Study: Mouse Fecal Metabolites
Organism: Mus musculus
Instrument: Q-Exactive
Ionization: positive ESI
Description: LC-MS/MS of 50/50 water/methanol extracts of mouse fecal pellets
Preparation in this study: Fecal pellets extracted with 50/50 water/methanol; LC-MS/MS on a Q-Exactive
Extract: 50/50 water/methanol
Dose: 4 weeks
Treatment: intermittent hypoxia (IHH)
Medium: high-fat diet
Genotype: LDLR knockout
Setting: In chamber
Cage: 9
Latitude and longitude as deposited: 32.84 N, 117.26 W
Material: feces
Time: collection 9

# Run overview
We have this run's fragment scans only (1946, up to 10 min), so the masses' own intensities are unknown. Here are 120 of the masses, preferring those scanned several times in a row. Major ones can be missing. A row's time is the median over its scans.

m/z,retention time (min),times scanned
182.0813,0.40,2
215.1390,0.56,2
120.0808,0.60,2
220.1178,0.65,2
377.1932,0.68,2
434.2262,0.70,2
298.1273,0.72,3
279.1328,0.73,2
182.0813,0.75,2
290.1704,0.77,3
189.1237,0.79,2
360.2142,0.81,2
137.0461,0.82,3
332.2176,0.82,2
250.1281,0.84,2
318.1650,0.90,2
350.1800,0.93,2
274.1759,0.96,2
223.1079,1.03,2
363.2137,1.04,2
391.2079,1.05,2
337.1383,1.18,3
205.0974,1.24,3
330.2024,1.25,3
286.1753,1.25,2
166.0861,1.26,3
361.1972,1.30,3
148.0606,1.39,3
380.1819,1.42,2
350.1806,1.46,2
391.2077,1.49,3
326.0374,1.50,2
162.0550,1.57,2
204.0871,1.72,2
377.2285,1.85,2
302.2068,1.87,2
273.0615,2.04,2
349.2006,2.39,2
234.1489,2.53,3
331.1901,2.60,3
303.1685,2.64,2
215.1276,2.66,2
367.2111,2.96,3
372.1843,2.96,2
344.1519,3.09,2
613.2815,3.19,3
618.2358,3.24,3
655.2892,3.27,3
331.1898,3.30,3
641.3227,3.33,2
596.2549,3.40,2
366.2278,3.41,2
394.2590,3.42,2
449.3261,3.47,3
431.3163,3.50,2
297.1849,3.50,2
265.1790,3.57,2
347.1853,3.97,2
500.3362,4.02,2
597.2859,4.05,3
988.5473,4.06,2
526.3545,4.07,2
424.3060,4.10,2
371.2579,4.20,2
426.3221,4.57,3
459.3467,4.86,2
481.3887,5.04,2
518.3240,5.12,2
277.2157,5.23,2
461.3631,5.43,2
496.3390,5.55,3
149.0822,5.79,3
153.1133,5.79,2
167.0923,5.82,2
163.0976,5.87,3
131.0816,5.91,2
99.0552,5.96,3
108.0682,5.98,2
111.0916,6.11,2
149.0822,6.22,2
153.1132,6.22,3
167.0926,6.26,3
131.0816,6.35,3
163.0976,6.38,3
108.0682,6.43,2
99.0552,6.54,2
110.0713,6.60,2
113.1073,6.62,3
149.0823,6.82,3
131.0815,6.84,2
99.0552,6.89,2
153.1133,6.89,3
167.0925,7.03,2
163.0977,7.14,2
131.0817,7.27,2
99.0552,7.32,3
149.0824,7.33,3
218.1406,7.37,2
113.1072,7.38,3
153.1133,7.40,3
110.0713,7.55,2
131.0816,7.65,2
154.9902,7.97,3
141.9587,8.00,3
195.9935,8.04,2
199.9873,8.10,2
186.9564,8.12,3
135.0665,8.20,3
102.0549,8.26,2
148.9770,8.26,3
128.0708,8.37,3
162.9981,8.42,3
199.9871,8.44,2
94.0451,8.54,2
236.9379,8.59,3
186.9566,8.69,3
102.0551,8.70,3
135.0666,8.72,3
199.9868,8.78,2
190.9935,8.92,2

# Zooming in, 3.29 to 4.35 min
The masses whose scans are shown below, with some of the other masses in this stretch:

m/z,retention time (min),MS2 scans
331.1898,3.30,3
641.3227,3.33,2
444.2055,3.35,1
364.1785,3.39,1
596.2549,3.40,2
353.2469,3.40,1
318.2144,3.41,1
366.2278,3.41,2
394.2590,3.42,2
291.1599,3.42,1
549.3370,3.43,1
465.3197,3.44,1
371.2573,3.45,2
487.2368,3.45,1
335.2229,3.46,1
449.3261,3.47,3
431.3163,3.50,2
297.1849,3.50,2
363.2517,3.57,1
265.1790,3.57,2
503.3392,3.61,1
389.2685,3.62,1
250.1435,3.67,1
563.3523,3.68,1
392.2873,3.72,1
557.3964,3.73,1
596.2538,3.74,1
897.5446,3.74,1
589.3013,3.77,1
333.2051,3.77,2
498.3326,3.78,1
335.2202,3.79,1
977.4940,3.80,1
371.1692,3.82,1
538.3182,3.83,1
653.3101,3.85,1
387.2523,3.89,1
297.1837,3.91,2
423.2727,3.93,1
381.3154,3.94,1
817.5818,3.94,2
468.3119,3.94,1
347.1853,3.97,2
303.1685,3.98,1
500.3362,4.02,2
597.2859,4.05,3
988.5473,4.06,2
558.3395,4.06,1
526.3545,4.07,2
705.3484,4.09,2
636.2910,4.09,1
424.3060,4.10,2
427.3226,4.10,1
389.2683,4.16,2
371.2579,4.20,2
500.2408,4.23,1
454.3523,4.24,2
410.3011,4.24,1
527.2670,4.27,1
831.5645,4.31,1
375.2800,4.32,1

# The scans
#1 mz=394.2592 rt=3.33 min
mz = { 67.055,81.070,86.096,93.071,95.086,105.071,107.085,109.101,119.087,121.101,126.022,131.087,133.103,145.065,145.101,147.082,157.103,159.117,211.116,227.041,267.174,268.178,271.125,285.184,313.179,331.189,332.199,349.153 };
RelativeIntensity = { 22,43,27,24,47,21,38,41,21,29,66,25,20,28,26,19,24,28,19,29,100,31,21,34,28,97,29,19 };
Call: Best ion formula, uncertain: C22H36NO5+.
Peak formulas, by exact mass:
  67.055 C5H7+
  81.070 C6H9+
  93.071 C7H9+
  95.086 C7H11+
  105.071 C8H9+
  107.085 C8H11+
  109.101 C8H13+
  121.101 C9H13+
  145.065 C10H9O+
  145.101 C11H13+
  159.117 C12H15+
  267.174 C19H23O+
  285.184 C19H25O2+
  313.179 C20H25O3+
  331.189 C20H27O4+
  332.199 C20H28O4+•

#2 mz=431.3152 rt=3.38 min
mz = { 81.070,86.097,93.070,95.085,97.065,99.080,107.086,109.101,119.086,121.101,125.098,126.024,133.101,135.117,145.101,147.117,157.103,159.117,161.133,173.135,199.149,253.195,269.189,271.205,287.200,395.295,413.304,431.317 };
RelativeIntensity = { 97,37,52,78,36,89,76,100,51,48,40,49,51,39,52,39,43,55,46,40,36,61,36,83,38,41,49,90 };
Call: Neutral losses: H2O to 413.304, 2 H2O to 395.295. Fragments with one fitting formula: 161.133 C12H17+, 159.117 C12H15+, 147.117 C11H15+, 145.101 C11H13+, 135.117 C10H15+, 133.101 C10H13+, 121.101 C9H13+, 119.086 C9H11+, 109.101 C8H13+, 107.086 C8H11+, 95.085 C7H11+, 93.070 C7H9+, 86.097 C5H12N+, 81.070 C6H9+. No formula scored well. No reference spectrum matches.

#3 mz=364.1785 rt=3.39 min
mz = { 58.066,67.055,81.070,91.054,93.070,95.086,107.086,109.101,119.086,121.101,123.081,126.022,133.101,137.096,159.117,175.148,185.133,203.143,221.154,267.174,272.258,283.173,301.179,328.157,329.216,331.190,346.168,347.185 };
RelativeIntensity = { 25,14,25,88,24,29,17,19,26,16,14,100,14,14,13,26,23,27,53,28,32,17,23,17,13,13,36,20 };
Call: Tentatively the lipid FA 14:2;O2 amide of taurine (C16H29NO6S, [M+H]+).
Peak formulas, by exact mass:
  58.066 C3H8N+
  67.055 C5H7+
  81.070 C6H9+
  91.054 C7H7+
  93.070 C7H9+
  95.086 C7H11+
  107.086 C8H11+
  109.101 C8H13+
  119.086 C9H11+
  121.101 C9H13+
  123.081 C8H11O+
  126.022 C2H8NO3S+
  133.101 C10H13+
  137.096 C9H13O+
  159.117 C12H15+
  175.148 C13H19+
  185.133 C14H17+
  203.143 C14H19O+
  221.154 C14H21O2+
  328.157 C16H26NO4S+
  346.168 C16H28NO5S+

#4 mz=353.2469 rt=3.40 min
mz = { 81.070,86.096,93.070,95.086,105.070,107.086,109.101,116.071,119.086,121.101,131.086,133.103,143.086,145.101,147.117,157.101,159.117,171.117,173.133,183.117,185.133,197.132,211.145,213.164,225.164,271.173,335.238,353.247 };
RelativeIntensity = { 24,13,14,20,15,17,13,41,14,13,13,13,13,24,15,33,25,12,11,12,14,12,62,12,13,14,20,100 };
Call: Neutral losses: H2O to 335.238. Fragments with one fitting formula: 173.133 C13H17+, 171.117 C13H15+, 159.117 C12H15+, 157.101 C12H13+, 147.117 C11H15+, 145.101 C11H13+, 143.086 C11H11+, 131.086 C10H11+, 121.101 C9H13+, 119.086 C9H11+, 116.071 C5H10NO2+, 109.101 C8H13+, 107.086 C8H11+, 105.070 C8H9+, 95.086 C7H11+, 93.070 C7H9+, 86.096 C5H12N+, 81.070 C6H9+. Ranked ion formulas (unconfirmed): C16H37N2O4S+ 0.11. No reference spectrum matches.

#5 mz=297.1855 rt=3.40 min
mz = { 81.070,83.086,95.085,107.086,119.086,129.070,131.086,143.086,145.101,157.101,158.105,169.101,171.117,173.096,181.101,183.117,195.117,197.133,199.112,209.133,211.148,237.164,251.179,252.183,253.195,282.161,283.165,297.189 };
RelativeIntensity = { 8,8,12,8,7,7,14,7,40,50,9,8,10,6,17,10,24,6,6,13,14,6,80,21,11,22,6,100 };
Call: Neutral losses: CO2 to 253.195, CH2O2 to 251.179. Ranked ion formulas (unconfirmed): C20H25O2+ 0.85. Under C20H25O2+: fragments: 253.195 C19H25+, 251.179 C19H23+, 237.164 C18H21+, 211.148 C16H19+, 209.133 C16H17+, 199.112 C14H15O+, 197.133 C15H17+, 195.117 C15H15+, 183.117 C14H15+, 181.101 C14H13+, 173.096 C12H13O+, 171.117 C13H15+, 169.101 C13H13+, 157.101 C12H13+, 145.101 C11H13+, 143.086 C11H11+, 131.086 C10H11+, 129.070 C10H9+, 119.086 C9H11+, 107.086 C8H11+, 95.085 C7H11+, 83.086 C6H11+, 81.070 C6H9+. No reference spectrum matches.

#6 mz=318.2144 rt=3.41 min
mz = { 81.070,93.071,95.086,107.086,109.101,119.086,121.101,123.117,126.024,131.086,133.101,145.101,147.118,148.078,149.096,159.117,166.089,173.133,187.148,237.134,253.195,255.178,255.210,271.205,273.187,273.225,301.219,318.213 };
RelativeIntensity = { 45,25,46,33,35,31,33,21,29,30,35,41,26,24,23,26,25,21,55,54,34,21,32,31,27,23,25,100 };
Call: Best ion formula, uncertain: C20H29O3+. What was isolated is the M+1 isotope of that ion.

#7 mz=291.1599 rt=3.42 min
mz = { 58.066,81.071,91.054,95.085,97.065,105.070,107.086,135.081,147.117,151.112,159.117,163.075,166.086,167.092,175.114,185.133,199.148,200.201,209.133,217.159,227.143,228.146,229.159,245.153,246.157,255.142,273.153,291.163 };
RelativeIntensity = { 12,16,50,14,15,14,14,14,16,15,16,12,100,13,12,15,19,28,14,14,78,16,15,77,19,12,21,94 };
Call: Neutral losses: CH2O2 to 245.153, CH2O2 + H2O to 227.143, C2H2O3 to 217.159, C5H8O4 to 159.117. Fragments with one fitting formula: 159.117 C12H15+, 147.117 C11H15+, 107.086 C8H11+, 105.070 C8H9+, 95.085 C7H11+, 91.054 C7H7+, 81.071 C6H9+, 58.066 C3H8N+. No formula scored well. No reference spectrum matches.

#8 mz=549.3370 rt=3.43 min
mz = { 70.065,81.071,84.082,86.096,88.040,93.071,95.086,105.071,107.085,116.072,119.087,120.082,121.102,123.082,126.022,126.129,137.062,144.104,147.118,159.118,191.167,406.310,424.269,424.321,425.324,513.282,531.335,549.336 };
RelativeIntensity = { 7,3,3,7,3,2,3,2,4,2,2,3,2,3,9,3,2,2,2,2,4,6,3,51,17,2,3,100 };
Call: Fragments with one fitting formula: 123.082 C8H11O+, 107.085 C8H11+, 95.086 C7H11+, 88.040 C3H6NO2+, 86.096 C5H12N+, 84.082 C5H10N+, 81.071 C6H9+, 70.065 C4H8N+. No formula scored well. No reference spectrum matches.

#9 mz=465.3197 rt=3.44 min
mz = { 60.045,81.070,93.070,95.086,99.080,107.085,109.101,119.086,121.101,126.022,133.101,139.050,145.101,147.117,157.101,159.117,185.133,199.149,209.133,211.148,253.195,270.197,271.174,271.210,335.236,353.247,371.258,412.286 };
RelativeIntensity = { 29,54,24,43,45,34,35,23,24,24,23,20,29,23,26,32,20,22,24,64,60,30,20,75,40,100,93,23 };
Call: Fragments with one fitting formula: 159.117 C12H15+, 157.101 C12H13+, 147.117 C11H15+, 145.101 C11H13+, 133.101 C10H13+, 121.101 C9H13+, 119.086 C9H11+, 109.101 C8H13+, 107.085 C8H11+, 95.086 C7H11+, 93.070 C7H9+, 81.070 C6H9+, 60.045 C2H6NO+. No formula scored well. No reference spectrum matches.

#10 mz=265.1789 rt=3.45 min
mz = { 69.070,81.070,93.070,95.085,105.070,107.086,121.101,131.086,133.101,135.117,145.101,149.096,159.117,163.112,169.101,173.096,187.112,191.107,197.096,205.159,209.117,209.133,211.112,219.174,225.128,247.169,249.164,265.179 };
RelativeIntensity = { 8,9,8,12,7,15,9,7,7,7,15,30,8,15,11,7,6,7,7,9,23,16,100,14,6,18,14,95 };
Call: Composition C16H25O3+; not identified further. This ion alone may not settle the call.
Peak formulas, by exact mass:
  69.070 C5H9+
  81.070 C6H9+
  93.070 C7H9+
  95.085 C7H11+
  105.070 C8H9+
  107.086 C8H11+
  121.101 C9H13+
  131.086 C10H11+
  133.101 C10H13+
  135.117 C10H15+
  145.101 C11H13+
  149.096 C10H13O+
  159.117 C12H15+
  163.112 C11H15O+
  169.101 C13H13+
  187.112 C13H15O+
  191.107 C12H15O2+
  205.159 C14H21O+
  209.117 C12H17O3+
  219.174 C15H23O+
  247.169 C16H23O2+
  265.179 C16H25O3+ (precursor)

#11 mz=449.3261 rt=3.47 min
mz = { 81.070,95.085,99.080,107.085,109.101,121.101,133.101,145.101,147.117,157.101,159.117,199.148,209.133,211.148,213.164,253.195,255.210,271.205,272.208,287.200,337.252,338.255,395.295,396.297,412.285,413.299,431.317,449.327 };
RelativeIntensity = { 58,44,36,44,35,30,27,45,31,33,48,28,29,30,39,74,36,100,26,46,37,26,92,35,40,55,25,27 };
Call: Ion C27H45O5+, likely [M+H]+ of C27H44O5; structure open. Class: Steroids and steroid derivatives.
Peak formulas, by exact mass:
  81.070 C6H9+
  95.085 C7H11+
  99.080 C6H11O+
  107.085 C8H11+
  109.101 C8H13+
  121.101 C9H13+
  133.101 C10H13+
  145.101 C11H13+
  147.117 C11H15+
  157.101 C12H13+
  159.117 C12H15+
  199.148 C15H19+
  209.133 C16H17+
  211.148 C16H19+
  213.164 C16H21+
  255.210 C19H27+
  271.205 C19H27O+
  287.200 C19H27O2+
  337.252 C24H33O+
  395.295 C27H39O2+
  431.317 C27H43O4+
  449.327 C27H45O5+ (precursor)

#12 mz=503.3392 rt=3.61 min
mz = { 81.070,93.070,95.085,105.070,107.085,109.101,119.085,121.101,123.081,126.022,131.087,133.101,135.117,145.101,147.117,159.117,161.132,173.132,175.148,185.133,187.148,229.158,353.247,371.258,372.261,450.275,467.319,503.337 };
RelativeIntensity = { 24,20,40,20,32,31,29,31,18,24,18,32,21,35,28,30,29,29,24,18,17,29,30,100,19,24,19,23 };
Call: Neutral losses: 2 H2O to 467.319. Fragments with one fitting formula: 173.132 C13H17+, 161.132 C12H17+, 159.117 C12H15+, 147.117 C11H15+, 145.101 C11H13+, 135.117 C10H15+, 133.101 C10H13+, 121.101 C9H13+, 119.085 C9H11+, 109.101 C8H13+, 107.085 C8H11+, 105.070 C8H9+, 95.085 C7H11+, 93.070 C7H9+, 81.070 C6H9+. No formula scored well. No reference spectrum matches.

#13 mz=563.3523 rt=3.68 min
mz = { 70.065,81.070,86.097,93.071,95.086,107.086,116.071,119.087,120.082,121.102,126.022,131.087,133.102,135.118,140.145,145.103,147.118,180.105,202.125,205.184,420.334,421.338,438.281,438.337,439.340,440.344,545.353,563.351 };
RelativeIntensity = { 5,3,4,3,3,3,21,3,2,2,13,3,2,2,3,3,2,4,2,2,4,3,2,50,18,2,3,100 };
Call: Fragments with one fitting formula: 119.087 C9H11+, 116.071 C5H10NO2+, 107.086 C8H11+, 95.086 C7H11+, 93.071 C7H9+, 86.097 C5H12N+, 81.070 C6H9+, 70.065 C4H8N+. No formula scored well. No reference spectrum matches.

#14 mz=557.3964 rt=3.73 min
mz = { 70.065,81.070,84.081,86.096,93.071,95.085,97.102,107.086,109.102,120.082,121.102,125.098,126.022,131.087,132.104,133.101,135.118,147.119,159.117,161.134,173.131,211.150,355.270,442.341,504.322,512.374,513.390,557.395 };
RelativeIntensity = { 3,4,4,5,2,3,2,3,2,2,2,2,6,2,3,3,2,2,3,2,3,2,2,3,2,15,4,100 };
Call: Neutral losses: CH3NO to 512.374. Fragments with one fitting formula: 159.117 C12H15+, 133.101 C10H13+, 121.102 C9H13+, 109.102 C8H13+, 107.086 C8H11+, 97.102 C7H13+, 95.085 C7H11+, 93.071 C7H9+, 86.096 C5H12N+, 84.081 C5H10N+, 81.070 C6H9+, 70.065 C4H8N+. Ranked ion formulas (unconfirmed): C33H53N2O5+ 0.10. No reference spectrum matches.

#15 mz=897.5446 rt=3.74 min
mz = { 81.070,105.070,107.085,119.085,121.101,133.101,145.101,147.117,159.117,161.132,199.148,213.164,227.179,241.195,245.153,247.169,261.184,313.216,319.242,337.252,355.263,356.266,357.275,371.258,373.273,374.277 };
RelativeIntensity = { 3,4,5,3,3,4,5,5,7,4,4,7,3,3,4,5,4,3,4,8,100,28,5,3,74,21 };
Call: Best ion formula, uncertain: C48H78N2NaO12+. This ion alone may not settle the call.
Peak formulas, by exact mass:
  107.085 C8H11+
  133.101 C10H13+
  145.101 C11H13+
  147.117 C11H15+
  159.117 C12H15+
  199.148 C15H19+
  213.164 C16H21+
  247.169 C16H23O2+

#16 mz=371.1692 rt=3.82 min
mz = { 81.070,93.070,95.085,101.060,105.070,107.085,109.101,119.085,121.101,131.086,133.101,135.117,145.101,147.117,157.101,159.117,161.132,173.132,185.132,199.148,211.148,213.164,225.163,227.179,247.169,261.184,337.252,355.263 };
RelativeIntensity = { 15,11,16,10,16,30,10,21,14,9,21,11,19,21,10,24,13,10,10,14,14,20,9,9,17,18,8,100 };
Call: Fragments with one fitting formula: 173.132 C13H17+, 161.132 C12H17+, 159.117 C12H15+, 157.101 C12H13+, 147.117 C11H15+, 145.101 C11H13+, 135.117 C10H15+, 133.101 C10H13+, 131.086 C10H11+, 121.101 C9H13+, 119.085 C9H11+, 109.101 C8H13+, 107.085 C8H11+, 105.070 C8H9+, 95.085 C7H11+, 93.070 C7H9+, 81.070 C6H9+. No formula scored well. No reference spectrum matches.

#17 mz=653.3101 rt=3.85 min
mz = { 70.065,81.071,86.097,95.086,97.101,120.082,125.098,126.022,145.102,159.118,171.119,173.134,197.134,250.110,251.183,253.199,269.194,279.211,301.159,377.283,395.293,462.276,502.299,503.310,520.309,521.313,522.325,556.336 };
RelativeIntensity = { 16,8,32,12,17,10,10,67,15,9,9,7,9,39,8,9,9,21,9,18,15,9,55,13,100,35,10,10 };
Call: Fragments with one fitting formula: 173.134 C13H17+, 145.102 C11H13+, 97.101 C7H13+, 95.086 C7H11+, 86.097 C5H12N+, 81.071 C6H9+, 70.065 C4H8N+. No formula scored well. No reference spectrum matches.

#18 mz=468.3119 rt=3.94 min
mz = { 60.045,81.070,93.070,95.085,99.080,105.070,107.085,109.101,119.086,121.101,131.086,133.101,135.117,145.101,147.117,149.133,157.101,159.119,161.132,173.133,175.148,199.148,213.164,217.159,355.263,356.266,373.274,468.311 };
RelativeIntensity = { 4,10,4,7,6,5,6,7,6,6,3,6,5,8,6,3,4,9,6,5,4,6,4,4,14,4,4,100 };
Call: Fragments with one fitting formula: 173.133 C13H17+, 161.132 C12H17+, 157.101 C12H13+, 149.133 C11H17+, 147.117 C11H15+, 145.101 C11H13+, 135.117 C10H15+, 133.101 C10H13+, 131.086 C10H11+, 121.101 C9H13+, 119.086 C9H11+, 109.101 C8H13+, 107.085 C8H11+, 105.070 C8H9+, 95.085 C7H11+, 93.070 C7H9+, 81.070 C6H9+, 60.045 C2H6NO+. No formula scored well. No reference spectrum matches.

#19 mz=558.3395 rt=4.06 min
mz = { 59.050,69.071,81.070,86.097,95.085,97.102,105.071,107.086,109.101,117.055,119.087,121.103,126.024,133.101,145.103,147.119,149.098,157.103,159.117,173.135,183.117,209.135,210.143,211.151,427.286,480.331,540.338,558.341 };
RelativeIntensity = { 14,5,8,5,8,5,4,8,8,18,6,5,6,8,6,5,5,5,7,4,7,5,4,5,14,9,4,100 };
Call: Fragments with one fitting formula: 159.117 C12H15+, 133.101 C10H13+, 117.055 C5H9O3+, 109.101 C8H13+, 107.086 C8H11+, 105.071 C8H9+, 97.102 C7H13+, 95.085 C7H11+, 86.097 C5H12N+, 81.070 C6H9+, 69.071 C5H9+, 59.050 C3H7O+. No formula scored well. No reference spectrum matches.

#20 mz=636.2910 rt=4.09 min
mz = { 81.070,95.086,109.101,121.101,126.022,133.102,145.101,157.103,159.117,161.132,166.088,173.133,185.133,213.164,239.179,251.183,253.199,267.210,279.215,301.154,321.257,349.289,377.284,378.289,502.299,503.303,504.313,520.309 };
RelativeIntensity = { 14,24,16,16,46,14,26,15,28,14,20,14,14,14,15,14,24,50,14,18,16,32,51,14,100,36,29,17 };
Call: Fragments with one fitting formula: 173.133 C13H17+, 161.132 C12H17+, 159.117 C12H15+, 145.101 C11H13+, 133.102 C10H13+, 121.101 C9H13+, 109.101 C8H13+, 95.086 C7H11+, 81.070 C6H9+. No formula scored well. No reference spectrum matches.

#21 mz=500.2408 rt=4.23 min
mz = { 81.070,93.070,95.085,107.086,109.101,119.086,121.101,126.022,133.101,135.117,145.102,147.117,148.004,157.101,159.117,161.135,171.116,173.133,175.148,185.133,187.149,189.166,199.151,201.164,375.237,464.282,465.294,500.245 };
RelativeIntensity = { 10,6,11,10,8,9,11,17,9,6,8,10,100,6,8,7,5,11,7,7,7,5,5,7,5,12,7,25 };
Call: Best ion formula, uncertain: C26H39NNaO5S+. This ion alone may not settle the call.
Peak formulas, by exact mass:
  81.070 C6H9+
  93.070 C7H9+
  95.085 C7H11+
  107.086 C8H11+
  109.101 C8H13+
  119.086 C9H11+
  121.101 C9H13+
  126.022 C2H8NO3S+
  133.101 C10H13+
  135.117 C10H15+
  145.102 C11H13+
  147.117 C11H15+
  157.101 C12H13+
  159.117 C12H15+
  161.135 C9H21S+
  171.116 C13H15+
  173.133 C13H17+
  175.148 C13H19+
  185.133 C14H17+
  187.149 C14H19+
  189.166 C11H25S+
  199.151 C12H23S+
  201.164 C15H21+
  500.245 C26H39NNaO5S+ (precursor)

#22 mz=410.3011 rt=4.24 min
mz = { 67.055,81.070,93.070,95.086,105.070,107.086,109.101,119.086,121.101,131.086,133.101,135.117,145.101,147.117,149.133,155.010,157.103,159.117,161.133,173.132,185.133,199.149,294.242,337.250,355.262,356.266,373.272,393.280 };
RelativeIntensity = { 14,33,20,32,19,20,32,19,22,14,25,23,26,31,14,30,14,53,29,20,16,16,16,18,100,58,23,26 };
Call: [M+H]+ of C24H40O5; probably Muricholic acid, CC(CCC(=O)O)C1CCC2C3C(O)C(O)C4CC(O)CCC4(C)C3CCC12C or a near isomer. Class: Steroids and steroid derivatives. What was isolated is the M+1 isotope of that ion.

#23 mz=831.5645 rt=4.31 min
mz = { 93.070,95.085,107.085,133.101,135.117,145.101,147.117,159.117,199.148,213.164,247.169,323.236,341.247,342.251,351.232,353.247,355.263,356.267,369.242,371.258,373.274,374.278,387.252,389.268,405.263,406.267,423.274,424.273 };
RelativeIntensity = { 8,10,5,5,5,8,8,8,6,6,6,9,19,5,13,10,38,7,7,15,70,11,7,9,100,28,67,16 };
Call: Best ion formula, uncertain: C48H79O11+. This ion alone may not settle the call.
Peak formulas, by exact mass:
  93.070 C7H9+
  95.085 C7H11+
  107.085 C8H11+
  133.101 C10H13+
  135.117 C10H15+
  145.101 C11H13+
  147.117 C11H15+
  159.117 C12H15+
  199.148 C15H19+
  213.164 C16H21+
  247.169 C16H23O2+
  323.236 C23H31O+
  341.247 C23H33O2+
  351.232 C24H31O2+
  353.247 C24H33O2+
  355.263 C24H35O2+
  369.242 C24H33O3+
  371.258 C24H35O3+
  373.274 C24H37O3+
  387.252 C24H35O4+
  389.268 C24H37O4+
  405.263 C24H37O5+
  423.274 C24H39O6+

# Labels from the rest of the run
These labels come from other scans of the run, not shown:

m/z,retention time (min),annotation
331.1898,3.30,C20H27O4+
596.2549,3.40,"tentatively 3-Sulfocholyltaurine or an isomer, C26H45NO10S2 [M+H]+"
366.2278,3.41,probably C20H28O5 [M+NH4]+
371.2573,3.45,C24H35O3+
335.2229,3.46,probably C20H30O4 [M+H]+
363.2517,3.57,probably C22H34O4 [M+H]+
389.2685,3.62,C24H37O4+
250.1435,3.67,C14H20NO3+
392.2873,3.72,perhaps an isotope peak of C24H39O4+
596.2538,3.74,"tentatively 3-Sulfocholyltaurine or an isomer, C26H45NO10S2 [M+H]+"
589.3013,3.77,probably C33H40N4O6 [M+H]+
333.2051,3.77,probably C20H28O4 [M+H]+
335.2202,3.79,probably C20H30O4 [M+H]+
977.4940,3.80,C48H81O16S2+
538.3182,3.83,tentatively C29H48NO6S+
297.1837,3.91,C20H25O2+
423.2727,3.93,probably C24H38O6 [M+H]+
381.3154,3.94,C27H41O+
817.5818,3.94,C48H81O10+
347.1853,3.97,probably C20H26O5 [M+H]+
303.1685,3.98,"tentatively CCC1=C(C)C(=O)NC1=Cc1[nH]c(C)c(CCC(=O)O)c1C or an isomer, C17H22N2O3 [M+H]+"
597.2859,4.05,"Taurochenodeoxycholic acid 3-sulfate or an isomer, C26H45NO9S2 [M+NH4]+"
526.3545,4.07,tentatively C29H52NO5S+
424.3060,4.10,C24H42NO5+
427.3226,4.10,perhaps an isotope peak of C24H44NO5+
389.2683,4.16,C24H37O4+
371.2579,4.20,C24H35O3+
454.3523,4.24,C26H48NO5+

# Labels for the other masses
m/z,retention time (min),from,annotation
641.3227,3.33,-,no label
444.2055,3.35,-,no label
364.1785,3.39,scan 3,"tentatively FA 14:2;O2 amide of taurine, C16H29NO6S [M+H]+"
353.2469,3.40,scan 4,no label
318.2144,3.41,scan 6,perhaps an isotope peak of C20H29O3+
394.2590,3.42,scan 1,tentatively C22H36NO5+
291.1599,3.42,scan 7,no label
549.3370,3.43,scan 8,no label
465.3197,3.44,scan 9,no label
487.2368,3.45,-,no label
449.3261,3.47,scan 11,probably C27H44O5 [M+H]+
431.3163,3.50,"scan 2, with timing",probably [M+H-H2O]+ of the molecule that gives 449.3261 (C27H44O5)
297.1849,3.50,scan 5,no label
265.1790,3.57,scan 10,probably C16H25O3+
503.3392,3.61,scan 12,no label
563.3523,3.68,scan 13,no label
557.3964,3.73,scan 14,no label
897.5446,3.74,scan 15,tentatively C48H78N2NaO12+
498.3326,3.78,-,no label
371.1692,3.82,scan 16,no label
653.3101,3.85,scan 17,no label
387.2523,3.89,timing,probably [M+H-2H2O]+ of the molecule that gives 423.2727 (C24H38O6)
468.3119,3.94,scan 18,no label
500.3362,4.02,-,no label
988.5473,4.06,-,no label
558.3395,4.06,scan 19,no label
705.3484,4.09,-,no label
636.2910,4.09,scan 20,no label
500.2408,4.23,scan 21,tentatively C26H39NNaO5S+
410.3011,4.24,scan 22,perhaps an isotope peak of C24H41O5+
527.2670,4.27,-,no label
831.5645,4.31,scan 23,tentatively C48H79O11+
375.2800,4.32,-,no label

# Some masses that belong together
- At 3.47 min, 2 masses probably come from one molecule, C27H44O5: 449.3261 [M+H]+ and 431.3163 [M+H-H2O]+.
- At 3.93 min, 2 masses probably come from one molecule, C24H38O6: 423.2727 [M+H]+ and 387.2523 [M+H-2H2O]+.